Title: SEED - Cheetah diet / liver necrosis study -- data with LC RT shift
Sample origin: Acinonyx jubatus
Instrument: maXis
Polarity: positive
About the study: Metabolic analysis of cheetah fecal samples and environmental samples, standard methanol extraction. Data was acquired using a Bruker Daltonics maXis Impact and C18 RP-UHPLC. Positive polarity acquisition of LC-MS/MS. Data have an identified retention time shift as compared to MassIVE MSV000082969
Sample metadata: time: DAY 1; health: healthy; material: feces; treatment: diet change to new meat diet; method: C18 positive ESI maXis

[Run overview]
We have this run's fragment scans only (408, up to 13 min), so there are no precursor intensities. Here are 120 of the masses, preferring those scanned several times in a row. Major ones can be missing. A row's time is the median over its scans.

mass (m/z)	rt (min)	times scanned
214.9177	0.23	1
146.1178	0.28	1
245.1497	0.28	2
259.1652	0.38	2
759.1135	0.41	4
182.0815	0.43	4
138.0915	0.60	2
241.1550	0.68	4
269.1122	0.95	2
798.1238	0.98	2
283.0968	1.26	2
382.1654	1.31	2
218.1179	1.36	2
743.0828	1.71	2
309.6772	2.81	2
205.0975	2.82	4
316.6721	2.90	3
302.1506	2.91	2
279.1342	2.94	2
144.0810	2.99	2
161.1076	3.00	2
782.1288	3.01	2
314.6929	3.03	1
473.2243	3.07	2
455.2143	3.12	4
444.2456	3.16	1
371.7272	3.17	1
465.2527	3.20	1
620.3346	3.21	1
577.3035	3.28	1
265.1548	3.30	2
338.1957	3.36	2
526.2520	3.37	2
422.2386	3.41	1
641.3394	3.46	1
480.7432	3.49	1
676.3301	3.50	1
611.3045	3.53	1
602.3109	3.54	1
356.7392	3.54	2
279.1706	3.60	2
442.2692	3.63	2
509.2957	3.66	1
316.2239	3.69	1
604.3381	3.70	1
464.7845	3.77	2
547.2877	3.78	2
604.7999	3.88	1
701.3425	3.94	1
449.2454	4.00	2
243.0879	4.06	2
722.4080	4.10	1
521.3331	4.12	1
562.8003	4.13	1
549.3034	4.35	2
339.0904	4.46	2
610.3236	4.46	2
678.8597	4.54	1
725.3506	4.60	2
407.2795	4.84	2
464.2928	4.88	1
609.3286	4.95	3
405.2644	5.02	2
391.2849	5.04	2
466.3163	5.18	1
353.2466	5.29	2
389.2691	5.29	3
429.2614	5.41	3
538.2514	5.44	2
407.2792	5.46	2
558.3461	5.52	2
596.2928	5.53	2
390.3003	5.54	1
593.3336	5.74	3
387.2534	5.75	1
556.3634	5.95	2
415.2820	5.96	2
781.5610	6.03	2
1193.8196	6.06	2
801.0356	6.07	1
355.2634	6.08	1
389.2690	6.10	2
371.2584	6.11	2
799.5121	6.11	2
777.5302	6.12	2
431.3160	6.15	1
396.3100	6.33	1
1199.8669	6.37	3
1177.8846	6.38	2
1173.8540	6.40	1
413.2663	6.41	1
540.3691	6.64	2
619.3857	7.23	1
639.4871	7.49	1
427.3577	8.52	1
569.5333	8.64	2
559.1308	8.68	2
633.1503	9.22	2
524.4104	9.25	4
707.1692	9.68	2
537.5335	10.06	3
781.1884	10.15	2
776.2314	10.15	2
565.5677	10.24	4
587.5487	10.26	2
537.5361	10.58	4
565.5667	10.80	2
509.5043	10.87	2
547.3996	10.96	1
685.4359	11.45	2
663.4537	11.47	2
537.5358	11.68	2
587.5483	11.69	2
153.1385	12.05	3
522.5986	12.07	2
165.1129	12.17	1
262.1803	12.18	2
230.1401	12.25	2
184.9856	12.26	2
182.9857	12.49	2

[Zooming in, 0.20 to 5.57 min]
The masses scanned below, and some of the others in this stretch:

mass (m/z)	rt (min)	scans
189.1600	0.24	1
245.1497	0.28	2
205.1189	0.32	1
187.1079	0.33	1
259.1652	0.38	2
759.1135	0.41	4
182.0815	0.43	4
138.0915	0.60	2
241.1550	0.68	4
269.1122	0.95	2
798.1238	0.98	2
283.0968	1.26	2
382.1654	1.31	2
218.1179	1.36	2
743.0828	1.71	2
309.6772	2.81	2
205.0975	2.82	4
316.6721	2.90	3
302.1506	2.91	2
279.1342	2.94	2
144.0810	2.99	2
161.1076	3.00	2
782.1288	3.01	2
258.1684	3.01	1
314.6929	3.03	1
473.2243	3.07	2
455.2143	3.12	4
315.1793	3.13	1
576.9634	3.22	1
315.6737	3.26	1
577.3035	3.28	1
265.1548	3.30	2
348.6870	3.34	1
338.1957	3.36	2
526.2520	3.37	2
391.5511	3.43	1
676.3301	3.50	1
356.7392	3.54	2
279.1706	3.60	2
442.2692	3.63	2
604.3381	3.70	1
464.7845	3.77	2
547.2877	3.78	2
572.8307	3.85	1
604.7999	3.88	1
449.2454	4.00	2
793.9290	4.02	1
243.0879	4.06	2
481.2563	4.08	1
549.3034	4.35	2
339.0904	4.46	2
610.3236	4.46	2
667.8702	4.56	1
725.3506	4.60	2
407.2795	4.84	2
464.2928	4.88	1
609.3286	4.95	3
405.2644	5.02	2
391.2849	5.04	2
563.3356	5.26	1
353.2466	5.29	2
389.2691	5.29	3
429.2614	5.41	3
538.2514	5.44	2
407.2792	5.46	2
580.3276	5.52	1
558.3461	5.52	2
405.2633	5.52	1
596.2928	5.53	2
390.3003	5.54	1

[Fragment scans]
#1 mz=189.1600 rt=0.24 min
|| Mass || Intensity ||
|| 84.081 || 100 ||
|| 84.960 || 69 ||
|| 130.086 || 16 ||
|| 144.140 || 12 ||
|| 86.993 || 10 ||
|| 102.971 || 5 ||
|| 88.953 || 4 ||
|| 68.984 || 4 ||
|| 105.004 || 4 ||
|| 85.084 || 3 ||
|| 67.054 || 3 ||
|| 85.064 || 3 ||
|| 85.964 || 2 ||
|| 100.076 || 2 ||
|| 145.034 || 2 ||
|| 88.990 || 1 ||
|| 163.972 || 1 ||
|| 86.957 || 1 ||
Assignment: The ion is C9H21N2O2+. A better scan would help confirm this. (p = 0.98).
Peak formulas, by exact mass:
- 130.086 C6H12NO2+ (loss of C3H9N)
- 84.081 C5H10N+ (loss of C4H11NO2)
Structure candidates for C9H20N2O2 [M]+, most likely first:
- Nepsilon,nepsilon,nepsilon-trimethyllysine, C[N+](C)(C)CCCCC(N)C(=O)[O-], p=19%
- not listed, p=81%

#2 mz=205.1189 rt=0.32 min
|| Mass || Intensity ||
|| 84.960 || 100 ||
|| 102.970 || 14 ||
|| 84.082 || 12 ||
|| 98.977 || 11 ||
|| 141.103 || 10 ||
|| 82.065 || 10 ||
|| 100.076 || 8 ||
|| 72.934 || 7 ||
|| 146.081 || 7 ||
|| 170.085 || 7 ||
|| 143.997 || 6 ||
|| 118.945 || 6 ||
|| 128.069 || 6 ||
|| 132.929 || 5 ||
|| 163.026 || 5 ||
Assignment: Neutral losses: CH2O2 + H2O to 141.103. By mass alone: 146.081 C6H12NO3+, 100.076 C5H10NO+, 82.065 C5H8N+. No confident formula. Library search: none.

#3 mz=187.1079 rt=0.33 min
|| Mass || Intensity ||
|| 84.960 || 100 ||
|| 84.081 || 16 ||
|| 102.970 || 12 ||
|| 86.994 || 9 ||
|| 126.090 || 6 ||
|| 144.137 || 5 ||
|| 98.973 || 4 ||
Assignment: Tentative composition C8H15N2O3+. This ion alone may not settle the call. Much of the strong signal is not assigned to this ion.

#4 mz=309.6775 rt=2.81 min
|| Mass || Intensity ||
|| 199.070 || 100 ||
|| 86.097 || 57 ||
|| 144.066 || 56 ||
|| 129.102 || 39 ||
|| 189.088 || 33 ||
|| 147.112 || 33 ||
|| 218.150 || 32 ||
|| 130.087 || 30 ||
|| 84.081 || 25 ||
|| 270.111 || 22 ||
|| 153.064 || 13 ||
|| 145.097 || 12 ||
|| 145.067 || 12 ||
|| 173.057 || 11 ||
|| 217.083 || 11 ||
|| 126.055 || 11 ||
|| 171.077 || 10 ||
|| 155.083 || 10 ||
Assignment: By mass alone: 86.097 C5H12N+, 84.081 C5H10N+. No confident formula. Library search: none.

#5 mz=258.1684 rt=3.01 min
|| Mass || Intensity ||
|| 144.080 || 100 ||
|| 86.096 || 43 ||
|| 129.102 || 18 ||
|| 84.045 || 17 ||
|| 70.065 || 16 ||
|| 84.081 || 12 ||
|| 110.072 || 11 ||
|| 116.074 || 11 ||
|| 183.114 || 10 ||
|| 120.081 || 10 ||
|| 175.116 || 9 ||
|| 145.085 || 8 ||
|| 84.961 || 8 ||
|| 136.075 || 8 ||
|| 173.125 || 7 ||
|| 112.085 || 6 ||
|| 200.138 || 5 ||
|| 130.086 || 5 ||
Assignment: By mass alone: 130.086 C6H12NO2+, 110.072 C5H8N3+, 86.096 C5H12N+, 84.081 C5H10N+, 70.065 C4H8N+. No confident formula. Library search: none.

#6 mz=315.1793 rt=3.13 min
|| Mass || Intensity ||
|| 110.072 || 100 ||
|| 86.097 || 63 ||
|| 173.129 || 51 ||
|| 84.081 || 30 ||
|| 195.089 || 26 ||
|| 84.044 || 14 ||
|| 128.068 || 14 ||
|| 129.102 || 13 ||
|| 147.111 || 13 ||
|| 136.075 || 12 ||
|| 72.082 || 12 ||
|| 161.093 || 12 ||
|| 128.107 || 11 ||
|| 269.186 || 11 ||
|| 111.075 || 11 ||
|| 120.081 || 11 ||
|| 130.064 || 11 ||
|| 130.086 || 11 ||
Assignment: By mass alone: 173.129 C8H17N2O2+, 129.102 C6H13N2O+, 128.107 C7H14NO+, 120.081 C8H10N+, 86.097 C5H12N+, 84.081 C5H10N+, 84.044 C4H6NO+. No confident formula. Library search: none.

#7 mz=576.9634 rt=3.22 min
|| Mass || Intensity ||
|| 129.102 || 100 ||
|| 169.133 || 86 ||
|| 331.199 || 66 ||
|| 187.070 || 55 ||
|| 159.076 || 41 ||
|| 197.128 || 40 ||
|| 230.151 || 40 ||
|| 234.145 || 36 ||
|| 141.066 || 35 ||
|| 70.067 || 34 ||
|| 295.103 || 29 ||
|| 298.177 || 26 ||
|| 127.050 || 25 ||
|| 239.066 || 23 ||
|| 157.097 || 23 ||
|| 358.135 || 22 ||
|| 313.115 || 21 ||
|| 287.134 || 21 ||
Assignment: By mass alone: 141.066 C6H9N2O2+, 129.102 C6H13N2O+, 127.050 C5H7N2O2+. No confident formula. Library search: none.

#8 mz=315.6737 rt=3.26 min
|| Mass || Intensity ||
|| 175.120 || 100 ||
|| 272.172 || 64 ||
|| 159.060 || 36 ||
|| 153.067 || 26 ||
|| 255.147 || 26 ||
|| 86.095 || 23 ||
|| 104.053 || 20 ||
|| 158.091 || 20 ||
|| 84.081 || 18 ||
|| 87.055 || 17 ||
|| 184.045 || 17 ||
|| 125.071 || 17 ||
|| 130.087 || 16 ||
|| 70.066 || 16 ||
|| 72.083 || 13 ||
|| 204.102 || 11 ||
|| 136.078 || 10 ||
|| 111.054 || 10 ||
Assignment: By mass alone: 87.055 C3H7N2O+, 84.081 C5H10N+. No confident formula. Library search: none.

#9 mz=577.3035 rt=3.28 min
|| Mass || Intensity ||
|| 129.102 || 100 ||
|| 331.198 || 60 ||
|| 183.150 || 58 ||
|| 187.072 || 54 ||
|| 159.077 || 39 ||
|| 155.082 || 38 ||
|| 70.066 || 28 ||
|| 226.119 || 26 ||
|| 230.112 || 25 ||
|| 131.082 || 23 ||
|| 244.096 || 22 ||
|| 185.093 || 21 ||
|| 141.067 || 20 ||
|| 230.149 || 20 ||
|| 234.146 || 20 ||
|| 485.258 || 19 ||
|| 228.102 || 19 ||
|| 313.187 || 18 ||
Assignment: By mass alone: 159.077 C6H11N2O3+, 155.082 C7H11N2O2+, 131.082 C5H11N2O2+, 129.102 C6H13N2O+. No confident formula. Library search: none.

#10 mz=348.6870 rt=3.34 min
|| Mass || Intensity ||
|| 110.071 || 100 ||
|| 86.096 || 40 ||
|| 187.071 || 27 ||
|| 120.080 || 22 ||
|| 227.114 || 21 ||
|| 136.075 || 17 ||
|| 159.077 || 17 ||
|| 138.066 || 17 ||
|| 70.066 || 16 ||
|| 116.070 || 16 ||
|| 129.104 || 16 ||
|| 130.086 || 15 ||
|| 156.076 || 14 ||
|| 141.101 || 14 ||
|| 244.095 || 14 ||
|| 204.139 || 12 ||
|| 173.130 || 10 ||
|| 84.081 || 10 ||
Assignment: By mass alone: 138.066 C6H8N3O+, 120.080 C8H10N+, 86.096 C5H12N+, 84.081 C5H10N+. No confident formula. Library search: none.

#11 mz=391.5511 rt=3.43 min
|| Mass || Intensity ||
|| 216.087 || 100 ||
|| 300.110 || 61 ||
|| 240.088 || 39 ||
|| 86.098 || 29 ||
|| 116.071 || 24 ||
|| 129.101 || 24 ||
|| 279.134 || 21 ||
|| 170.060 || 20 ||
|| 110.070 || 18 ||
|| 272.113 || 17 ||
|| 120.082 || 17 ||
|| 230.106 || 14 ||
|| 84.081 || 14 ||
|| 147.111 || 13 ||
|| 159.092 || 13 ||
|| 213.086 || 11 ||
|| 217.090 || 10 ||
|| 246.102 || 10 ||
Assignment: By mass alone: 159.092 C10H11N2+, 116.071 C5H10NO2+, 84.081 C5H10N+. No confident formula. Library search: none.

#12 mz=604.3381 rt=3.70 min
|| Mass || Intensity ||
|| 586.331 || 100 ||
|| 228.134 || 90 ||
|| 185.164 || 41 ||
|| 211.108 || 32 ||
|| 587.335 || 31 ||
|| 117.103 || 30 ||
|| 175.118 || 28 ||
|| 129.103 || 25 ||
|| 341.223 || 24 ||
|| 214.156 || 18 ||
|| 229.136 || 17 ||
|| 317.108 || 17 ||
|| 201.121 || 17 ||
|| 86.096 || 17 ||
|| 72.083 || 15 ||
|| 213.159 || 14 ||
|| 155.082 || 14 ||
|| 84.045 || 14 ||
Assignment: Tentative composition C29H44N7O7+. The selected precursor is its M+2 isotope peak. (p = 0.52)

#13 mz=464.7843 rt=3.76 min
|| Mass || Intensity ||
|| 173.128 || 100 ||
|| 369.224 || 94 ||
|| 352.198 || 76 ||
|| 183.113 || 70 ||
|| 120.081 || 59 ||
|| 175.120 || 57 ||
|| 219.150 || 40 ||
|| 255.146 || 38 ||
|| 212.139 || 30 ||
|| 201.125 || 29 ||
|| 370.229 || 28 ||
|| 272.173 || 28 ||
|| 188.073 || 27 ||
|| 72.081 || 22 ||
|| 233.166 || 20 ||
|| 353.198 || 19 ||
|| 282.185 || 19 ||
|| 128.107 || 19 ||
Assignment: By mass alone: 128.107 C7H14NO+, 120.081 C8H10N+, 72.081 C4H10N+. No confident formula. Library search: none.

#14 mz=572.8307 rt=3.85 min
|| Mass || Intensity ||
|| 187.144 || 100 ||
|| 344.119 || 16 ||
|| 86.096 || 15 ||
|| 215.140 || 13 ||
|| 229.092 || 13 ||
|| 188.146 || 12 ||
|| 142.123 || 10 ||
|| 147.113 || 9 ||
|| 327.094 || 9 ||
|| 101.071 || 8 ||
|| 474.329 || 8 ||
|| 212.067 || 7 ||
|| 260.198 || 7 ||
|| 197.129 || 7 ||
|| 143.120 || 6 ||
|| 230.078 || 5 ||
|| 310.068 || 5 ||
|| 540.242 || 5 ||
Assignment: By mass alone: 147.113 C6H15N2O2+, 142.123 C8H16NO+, 101.071 C4H9N2O+, 86.096 C5H12N+. No confident formula. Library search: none.

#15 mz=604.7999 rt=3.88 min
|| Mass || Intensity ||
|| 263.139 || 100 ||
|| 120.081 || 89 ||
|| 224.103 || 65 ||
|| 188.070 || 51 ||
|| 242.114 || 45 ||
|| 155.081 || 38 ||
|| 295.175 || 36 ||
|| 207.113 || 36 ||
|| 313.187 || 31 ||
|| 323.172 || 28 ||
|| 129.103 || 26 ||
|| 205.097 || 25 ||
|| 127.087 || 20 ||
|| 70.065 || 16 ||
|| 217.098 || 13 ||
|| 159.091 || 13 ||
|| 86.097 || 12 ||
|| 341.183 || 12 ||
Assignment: By mass alone: 129.103 C6H13N2O+, 127.087 C6H11N2O+, 120.081 C8H10N+, 86.097 C5H12N+, 70.065 C4H8N+. No confident formula. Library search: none.

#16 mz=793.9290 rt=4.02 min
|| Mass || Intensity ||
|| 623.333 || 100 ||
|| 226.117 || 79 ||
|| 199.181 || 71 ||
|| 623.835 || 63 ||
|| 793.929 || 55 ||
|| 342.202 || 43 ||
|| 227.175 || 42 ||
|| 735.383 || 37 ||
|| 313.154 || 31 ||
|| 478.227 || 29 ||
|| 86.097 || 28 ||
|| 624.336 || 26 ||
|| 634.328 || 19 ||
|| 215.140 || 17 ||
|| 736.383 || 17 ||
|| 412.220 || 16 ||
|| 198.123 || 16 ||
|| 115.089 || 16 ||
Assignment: By mass alone: 86.097 C5H12N+. No confident formula. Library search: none.

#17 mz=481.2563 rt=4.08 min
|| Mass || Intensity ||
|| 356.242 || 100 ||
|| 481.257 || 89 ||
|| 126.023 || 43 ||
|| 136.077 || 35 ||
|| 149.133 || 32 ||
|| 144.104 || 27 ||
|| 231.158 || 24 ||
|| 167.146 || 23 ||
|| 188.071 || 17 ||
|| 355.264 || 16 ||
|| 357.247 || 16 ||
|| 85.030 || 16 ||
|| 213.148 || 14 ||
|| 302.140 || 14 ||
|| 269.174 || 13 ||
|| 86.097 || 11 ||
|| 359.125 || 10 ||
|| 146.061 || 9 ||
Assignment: Tentative composition C21H41N2O8S+. A better scan would help confirm this.

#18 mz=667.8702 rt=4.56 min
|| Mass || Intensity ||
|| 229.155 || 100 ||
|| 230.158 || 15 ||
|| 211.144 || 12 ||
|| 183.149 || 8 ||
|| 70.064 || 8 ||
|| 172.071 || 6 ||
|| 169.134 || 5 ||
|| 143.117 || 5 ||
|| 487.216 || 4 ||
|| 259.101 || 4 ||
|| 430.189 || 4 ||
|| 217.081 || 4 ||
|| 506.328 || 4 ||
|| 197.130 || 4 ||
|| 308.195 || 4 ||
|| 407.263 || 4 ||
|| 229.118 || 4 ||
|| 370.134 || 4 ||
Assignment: By mass alone: 172.071 C6H10N3O3+, 169.134 C9H17N2O+. No confident formula. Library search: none.

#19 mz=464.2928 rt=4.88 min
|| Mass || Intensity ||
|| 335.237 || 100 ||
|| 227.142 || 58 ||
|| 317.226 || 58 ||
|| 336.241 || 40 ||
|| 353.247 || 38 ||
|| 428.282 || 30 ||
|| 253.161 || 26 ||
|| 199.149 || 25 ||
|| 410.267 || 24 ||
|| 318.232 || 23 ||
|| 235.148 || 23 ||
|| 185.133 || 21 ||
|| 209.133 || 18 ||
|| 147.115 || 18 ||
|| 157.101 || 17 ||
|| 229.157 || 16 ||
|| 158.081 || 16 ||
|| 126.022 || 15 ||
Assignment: By mass alone: 158.081 C7H12NO3+, 157.101 C12H13+. No confident formula. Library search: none.

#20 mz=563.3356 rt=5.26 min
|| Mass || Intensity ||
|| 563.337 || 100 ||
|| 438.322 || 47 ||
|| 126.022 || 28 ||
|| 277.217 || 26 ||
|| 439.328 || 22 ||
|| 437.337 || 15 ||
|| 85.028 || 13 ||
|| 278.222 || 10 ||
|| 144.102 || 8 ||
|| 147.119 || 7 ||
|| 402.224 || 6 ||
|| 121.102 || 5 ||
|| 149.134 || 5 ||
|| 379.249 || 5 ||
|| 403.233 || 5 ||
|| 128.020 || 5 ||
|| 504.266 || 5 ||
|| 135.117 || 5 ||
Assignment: Tentative composition C27H51N2O8S+. (p = 0.72).
Peak formulas, by exact mass:
- 563.337 C27H51N2O8S+ (precursor)
- 438.322 C25H44NO5+ (loss of C2H7NO3S)
- 437.337 C25H45N2O4+ (loss of C2H6O4S)
- 403.233 C20H35O8+ (loss of C7H16N2S)
- 402.224 C24H34O3S+•
- 379.249 C22H35O5+
- 277.217 C18H29O2+
- 144.102 C7H14NO2+
- 135.117 C10H15+
- 126.022 C2H8NO3S+
- 121.102 C9H13+
Structure candidates for C27H50N2O8S [M+H]+, most likely first:
- C[N+](C)(C)CC(CC(=O)[O-])OC(=O)CCCCCCCC=CCCCCCCCC(=O)NCCS(=O)(=O)O (in silico), p=18%
- not listed, p=82%

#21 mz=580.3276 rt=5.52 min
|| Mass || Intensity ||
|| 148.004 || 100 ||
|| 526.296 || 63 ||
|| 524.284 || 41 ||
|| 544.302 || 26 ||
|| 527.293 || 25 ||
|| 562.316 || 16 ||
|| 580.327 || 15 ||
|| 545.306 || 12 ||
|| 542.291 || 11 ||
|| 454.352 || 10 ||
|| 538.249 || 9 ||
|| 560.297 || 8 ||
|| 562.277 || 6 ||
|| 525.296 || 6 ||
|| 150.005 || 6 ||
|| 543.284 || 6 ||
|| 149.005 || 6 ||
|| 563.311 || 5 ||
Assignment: [M+Na]+ of C29H51NO7S; a weak lead is CC(CCCC(C)C1CCC2C3C(O)CC4CC(O)CCC4(C)C3CC(O)C12C)C(=O)NCCS(=O)(=O)O or something close to it. This ion alone may not settle the call. (p = 0.51)

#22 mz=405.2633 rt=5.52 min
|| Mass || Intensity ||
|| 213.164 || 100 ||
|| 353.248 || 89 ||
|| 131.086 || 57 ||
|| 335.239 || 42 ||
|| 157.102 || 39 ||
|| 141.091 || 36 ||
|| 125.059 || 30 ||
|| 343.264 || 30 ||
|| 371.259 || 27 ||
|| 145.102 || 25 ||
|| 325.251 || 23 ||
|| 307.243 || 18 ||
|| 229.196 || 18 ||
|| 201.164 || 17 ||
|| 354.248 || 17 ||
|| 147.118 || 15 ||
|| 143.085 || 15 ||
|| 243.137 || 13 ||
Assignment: The ion is C24H37O5+. (p = 0.92).
Peak formulas, by exact mass:
- 343.264 C23H35O2+ (loss of CH2O3)
- 307.243 C23H31+
- 229.196 C17H25+ (loss of C7H12O5)
- 213.164 C16H21+ (loss of C8H16O5)
- 201.164 C15H21+
- 157.102 C12H13+
- 147.118 C11H15+
- 145.102 C11H13+
- 143.085 C11H11+
- 141.091 C8H13O2+
- 131.086 C10H11+
- 125.059 C7H9O2+

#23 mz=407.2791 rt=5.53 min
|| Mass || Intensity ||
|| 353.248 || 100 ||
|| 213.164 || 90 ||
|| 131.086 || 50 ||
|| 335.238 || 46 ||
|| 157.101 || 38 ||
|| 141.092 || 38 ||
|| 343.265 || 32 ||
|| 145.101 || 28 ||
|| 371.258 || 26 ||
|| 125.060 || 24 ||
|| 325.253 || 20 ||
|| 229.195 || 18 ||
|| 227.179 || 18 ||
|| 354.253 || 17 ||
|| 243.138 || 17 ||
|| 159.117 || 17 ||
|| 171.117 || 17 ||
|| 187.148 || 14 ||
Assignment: C24H39O5+; most likely C24H38O5 as [M+H]+. No structure assigned. (p = 0.87).
Peak formulas, by exact mass:
- 371.258 C24H35O3+ (loss of 2 H2O)
- 353.248 C24H33O2+ (loss of 3 H2O)
- 343.265 C23H35O2+ (loss of CH2O2 + H2O)
- 335.238 C24H31O+
- 325.253 C23H33O+
- 229.195 C17H25+ (loss of C7H14O5)
- 227.179 C17H23+ (loss of C7H16O5)
- 213.164 C16H21+ (loss of C8H18O5)
- 187.148 C14H19+
- 171.117 C13H15+
- 159.117 C12H15+
- 157.101 C12H13+
- 145.101 C11H13+
- 141.092 C8H13O2+
- 131.086 C10H11+
- 125.060 C7H9O2+
Structure candidates for C24H38O5 [M+H]+, most likely first:
- CC(CCC(=O)O)C1CCC2C3C(=CC(O)C12C)C1(C)CCC(O)CC1CC3O, p=10%
- 3alpha,12beta-Dihydroxy-11-oxo-5beta-cholan-24-oic Acid, CC(CCC(=O)O)C1CCC2C3CCC4CC(O)CCC4(C)C3C(=O)C(O)C12C, p=6%
- CC(CCC(=O)O)C1CCC2C3C(O)CC4CC(O)CCC4(C)C3C(=O)CC12C, p=3%
- not listed, p=81%

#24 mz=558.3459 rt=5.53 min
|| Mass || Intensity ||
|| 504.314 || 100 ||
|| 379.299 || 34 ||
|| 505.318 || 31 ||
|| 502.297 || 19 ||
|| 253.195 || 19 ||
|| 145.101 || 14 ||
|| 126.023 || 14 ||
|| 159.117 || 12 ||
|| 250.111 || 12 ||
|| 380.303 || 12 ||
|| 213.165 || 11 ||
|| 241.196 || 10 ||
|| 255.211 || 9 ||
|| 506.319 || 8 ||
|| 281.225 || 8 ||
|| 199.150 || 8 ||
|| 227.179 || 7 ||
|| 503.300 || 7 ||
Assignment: Comes out with scan 21, and together they fit one molecule, C29H51NO7S, as [M+Na]+ there and [M+H]+ here. That would make the ion C29H52NO7S+.
Peak formulas, by exact mass:
- 504.314 C29H46NO4S+ (loss of 3 H2O)
- 502.297 C26H46O7S+•
- 379.299 C27H39O+
- 255.211 C19H27+
- 253.195 C19H25+
- 250.111 C10H20NO4S+
- 241.196 C18H25+
- 227.179 C17H23+
- 213.165 C16H21+
- 159.117 C12H15+
- 145.101 C11H13+
- 126.023 C2H8NO3S+

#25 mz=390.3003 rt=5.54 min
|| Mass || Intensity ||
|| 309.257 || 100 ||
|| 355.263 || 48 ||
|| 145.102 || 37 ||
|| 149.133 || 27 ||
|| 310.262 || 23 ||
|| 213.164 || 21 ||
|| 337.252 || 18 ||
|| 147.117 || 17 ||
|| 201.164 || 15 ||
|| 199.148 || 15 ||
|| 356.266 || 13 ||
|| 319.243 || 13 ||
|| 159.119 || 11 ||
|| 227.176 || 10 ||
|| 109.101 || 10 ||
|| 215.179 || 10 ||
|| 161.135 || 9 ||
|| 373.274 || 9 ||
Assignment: The ion is C24H40NO3+. (p = 0.98).
Peak formulas, by exact mass:
- 373.274 C24H37O3+ (loss of NH3)
- 355.263 C24H35O2+ (loss of H2O + NH3)
- 337.252 C24H33O+ (loss of 2 H2O + NH3)
- 319.243 C24H31+
- 309.257 C23H33+
- 215.179 C16H23+ (loss of C8H17NO3)
- 213.164 C16H21+ (loss of C8H19NO3)
- 201.164 C15H21+ (loss of C9H19NO3)
- 199.148 C15H19+ (loss of C9H21NO3)
- 149.133 C11H17+
- 147.117 C11H15+
- 145.102 C11H13+
- 109.101 C8H13+
Structure candidates, most likely first:
- CC(CCC(=O)O)C1CCC2C3=CCC4CCCCC4(C)C3CC(=O)C21C as [M+NH4]+ (in silico), p=7%
- CC(CCC(=O)O)C1CCC2C3CCC4CC(N)CCC4(C)C3CC(=O)C12C as [M+H]+ (in silico), p=3%
- not listed, p=90%

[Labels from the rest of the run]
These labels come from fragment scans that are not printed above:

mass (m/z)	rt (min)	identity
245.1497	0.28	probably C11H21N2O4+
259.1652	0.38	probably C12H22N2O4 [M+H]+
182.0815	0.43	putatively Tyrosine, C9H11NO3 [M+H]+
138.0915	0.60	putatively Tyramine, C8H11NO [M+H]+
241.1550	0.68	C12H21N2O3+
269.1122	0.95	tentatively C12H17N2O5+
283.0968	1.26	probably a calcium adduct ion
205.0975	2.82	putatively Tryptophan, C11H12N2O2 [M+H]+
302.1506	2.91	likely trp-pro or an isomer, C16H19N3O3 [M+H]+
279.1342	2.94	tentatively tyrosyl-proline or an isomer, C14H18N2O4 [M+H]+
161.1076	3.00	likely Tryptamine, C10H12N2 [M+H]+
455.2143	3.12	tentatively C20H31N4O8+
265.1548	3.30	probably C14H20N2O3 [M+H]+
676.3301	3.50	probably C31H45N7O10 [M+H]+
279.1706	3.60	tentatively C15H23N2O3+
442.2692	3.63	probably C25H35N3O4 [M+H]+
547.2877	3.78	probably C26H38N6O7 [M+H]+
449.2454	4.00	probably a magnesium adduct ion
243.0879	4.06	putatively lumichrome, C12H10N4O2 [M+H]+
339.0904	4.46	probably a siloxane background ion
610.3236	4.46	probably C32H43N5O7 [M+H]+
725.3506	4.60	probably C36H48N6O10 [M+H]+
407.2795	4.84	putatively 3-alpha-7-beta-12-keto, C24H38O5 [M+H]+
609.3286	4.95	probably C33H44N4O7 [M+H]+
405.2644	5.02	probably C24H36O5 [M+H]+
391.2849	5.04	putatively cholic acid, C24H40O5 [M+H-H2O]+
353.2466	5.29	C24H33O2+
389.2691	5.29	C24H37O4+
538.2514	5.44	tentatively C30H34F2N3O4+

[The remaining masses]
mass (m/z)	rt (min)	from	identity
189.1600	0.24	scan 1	probably C9H21N2O2+
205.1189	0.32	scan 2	unlabelled
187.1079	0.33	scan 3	tentatively C8H15N2O3+ (the spectrum may be mixed)
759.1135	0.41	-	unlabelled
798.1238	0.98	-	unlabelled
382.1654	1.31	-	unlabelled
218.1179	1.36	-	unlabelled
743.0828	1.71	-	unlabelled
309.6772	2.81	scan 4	unlabelled
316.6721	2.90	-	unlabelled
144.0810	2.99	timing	probably [M+H-NH3]+ of the molecule that gives 161.1076 (likely Tryptamine)
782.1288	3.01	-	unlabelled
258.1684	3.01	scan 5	unlabelled
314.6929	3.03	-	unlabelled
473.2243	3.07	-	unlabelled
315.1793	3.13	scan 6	unlabelled
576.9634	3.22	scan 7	unlabelled
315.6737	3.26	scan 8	unlabelled
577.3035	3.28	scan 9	unlabelled
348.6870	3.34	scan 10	unlabelled
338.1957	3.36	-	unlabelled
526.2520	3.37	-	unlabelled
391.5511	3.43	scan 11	unlabelled
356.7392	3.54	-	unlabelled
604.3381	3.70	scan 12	perhaps an isotope peak of C29H44N7O7+
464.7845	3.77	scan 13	unlabelled
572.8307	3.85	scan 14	unlabelled
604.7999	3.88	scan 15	unlabelled
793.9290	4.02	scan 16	unlabelled
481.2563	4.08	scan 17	tentatively C21H41N2O8S+
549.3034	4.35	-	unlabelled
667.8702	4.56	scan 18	unlabelled
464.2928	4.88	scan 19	unlabelled
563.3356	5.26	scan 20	tentatively C27H51N2O8S+
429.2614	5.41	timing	probably [M+Na]+ of the molecule that gives 407.2792 (C24H38O5)
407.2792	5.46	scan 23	probably C24H38O5 [M+H]+
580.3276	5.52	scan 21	tentatively CC(CCCC(C)C1CCC2C3C(O)CC4CC(O)CCC4(C)C3CC(O)C12C)C(=O)NCCS(=O)(=O)O or an isomer, C29H51NO7S [M+Na]+
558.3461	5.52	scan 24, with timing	probably [M+H]+ of the molecule that gives 580.3276 (C29H51NO7S)
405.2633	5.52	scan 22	C24H37O5+
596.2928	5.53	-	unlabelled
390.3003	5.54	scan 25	C24H40NO3+

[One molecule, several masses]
- At 3.00 min, 2 masses probably come from one molecule, likely Tryptamine (C10H12N2): 161.1076 [M+H]+ and 144.0810 [M+H-NH3]+.
- At 5.46 min, 2 masses probably come from one molecule, C24H38O5: 407.2792 [M+H]+ and 429.2614 [M+Na]+.
- At 5.52 min, 2 masses probably come from one molecule, tentatively CC(CCCC(C)C1CCC2C3C(O)CC4CC(O)CCC4(C)C3CC(O)C12C)C(=O)NCCS(=O)(=O)O or an isomer (C29H51NO7S): 580.3276 [M+Na]+ and 558.3461 [M+H]+.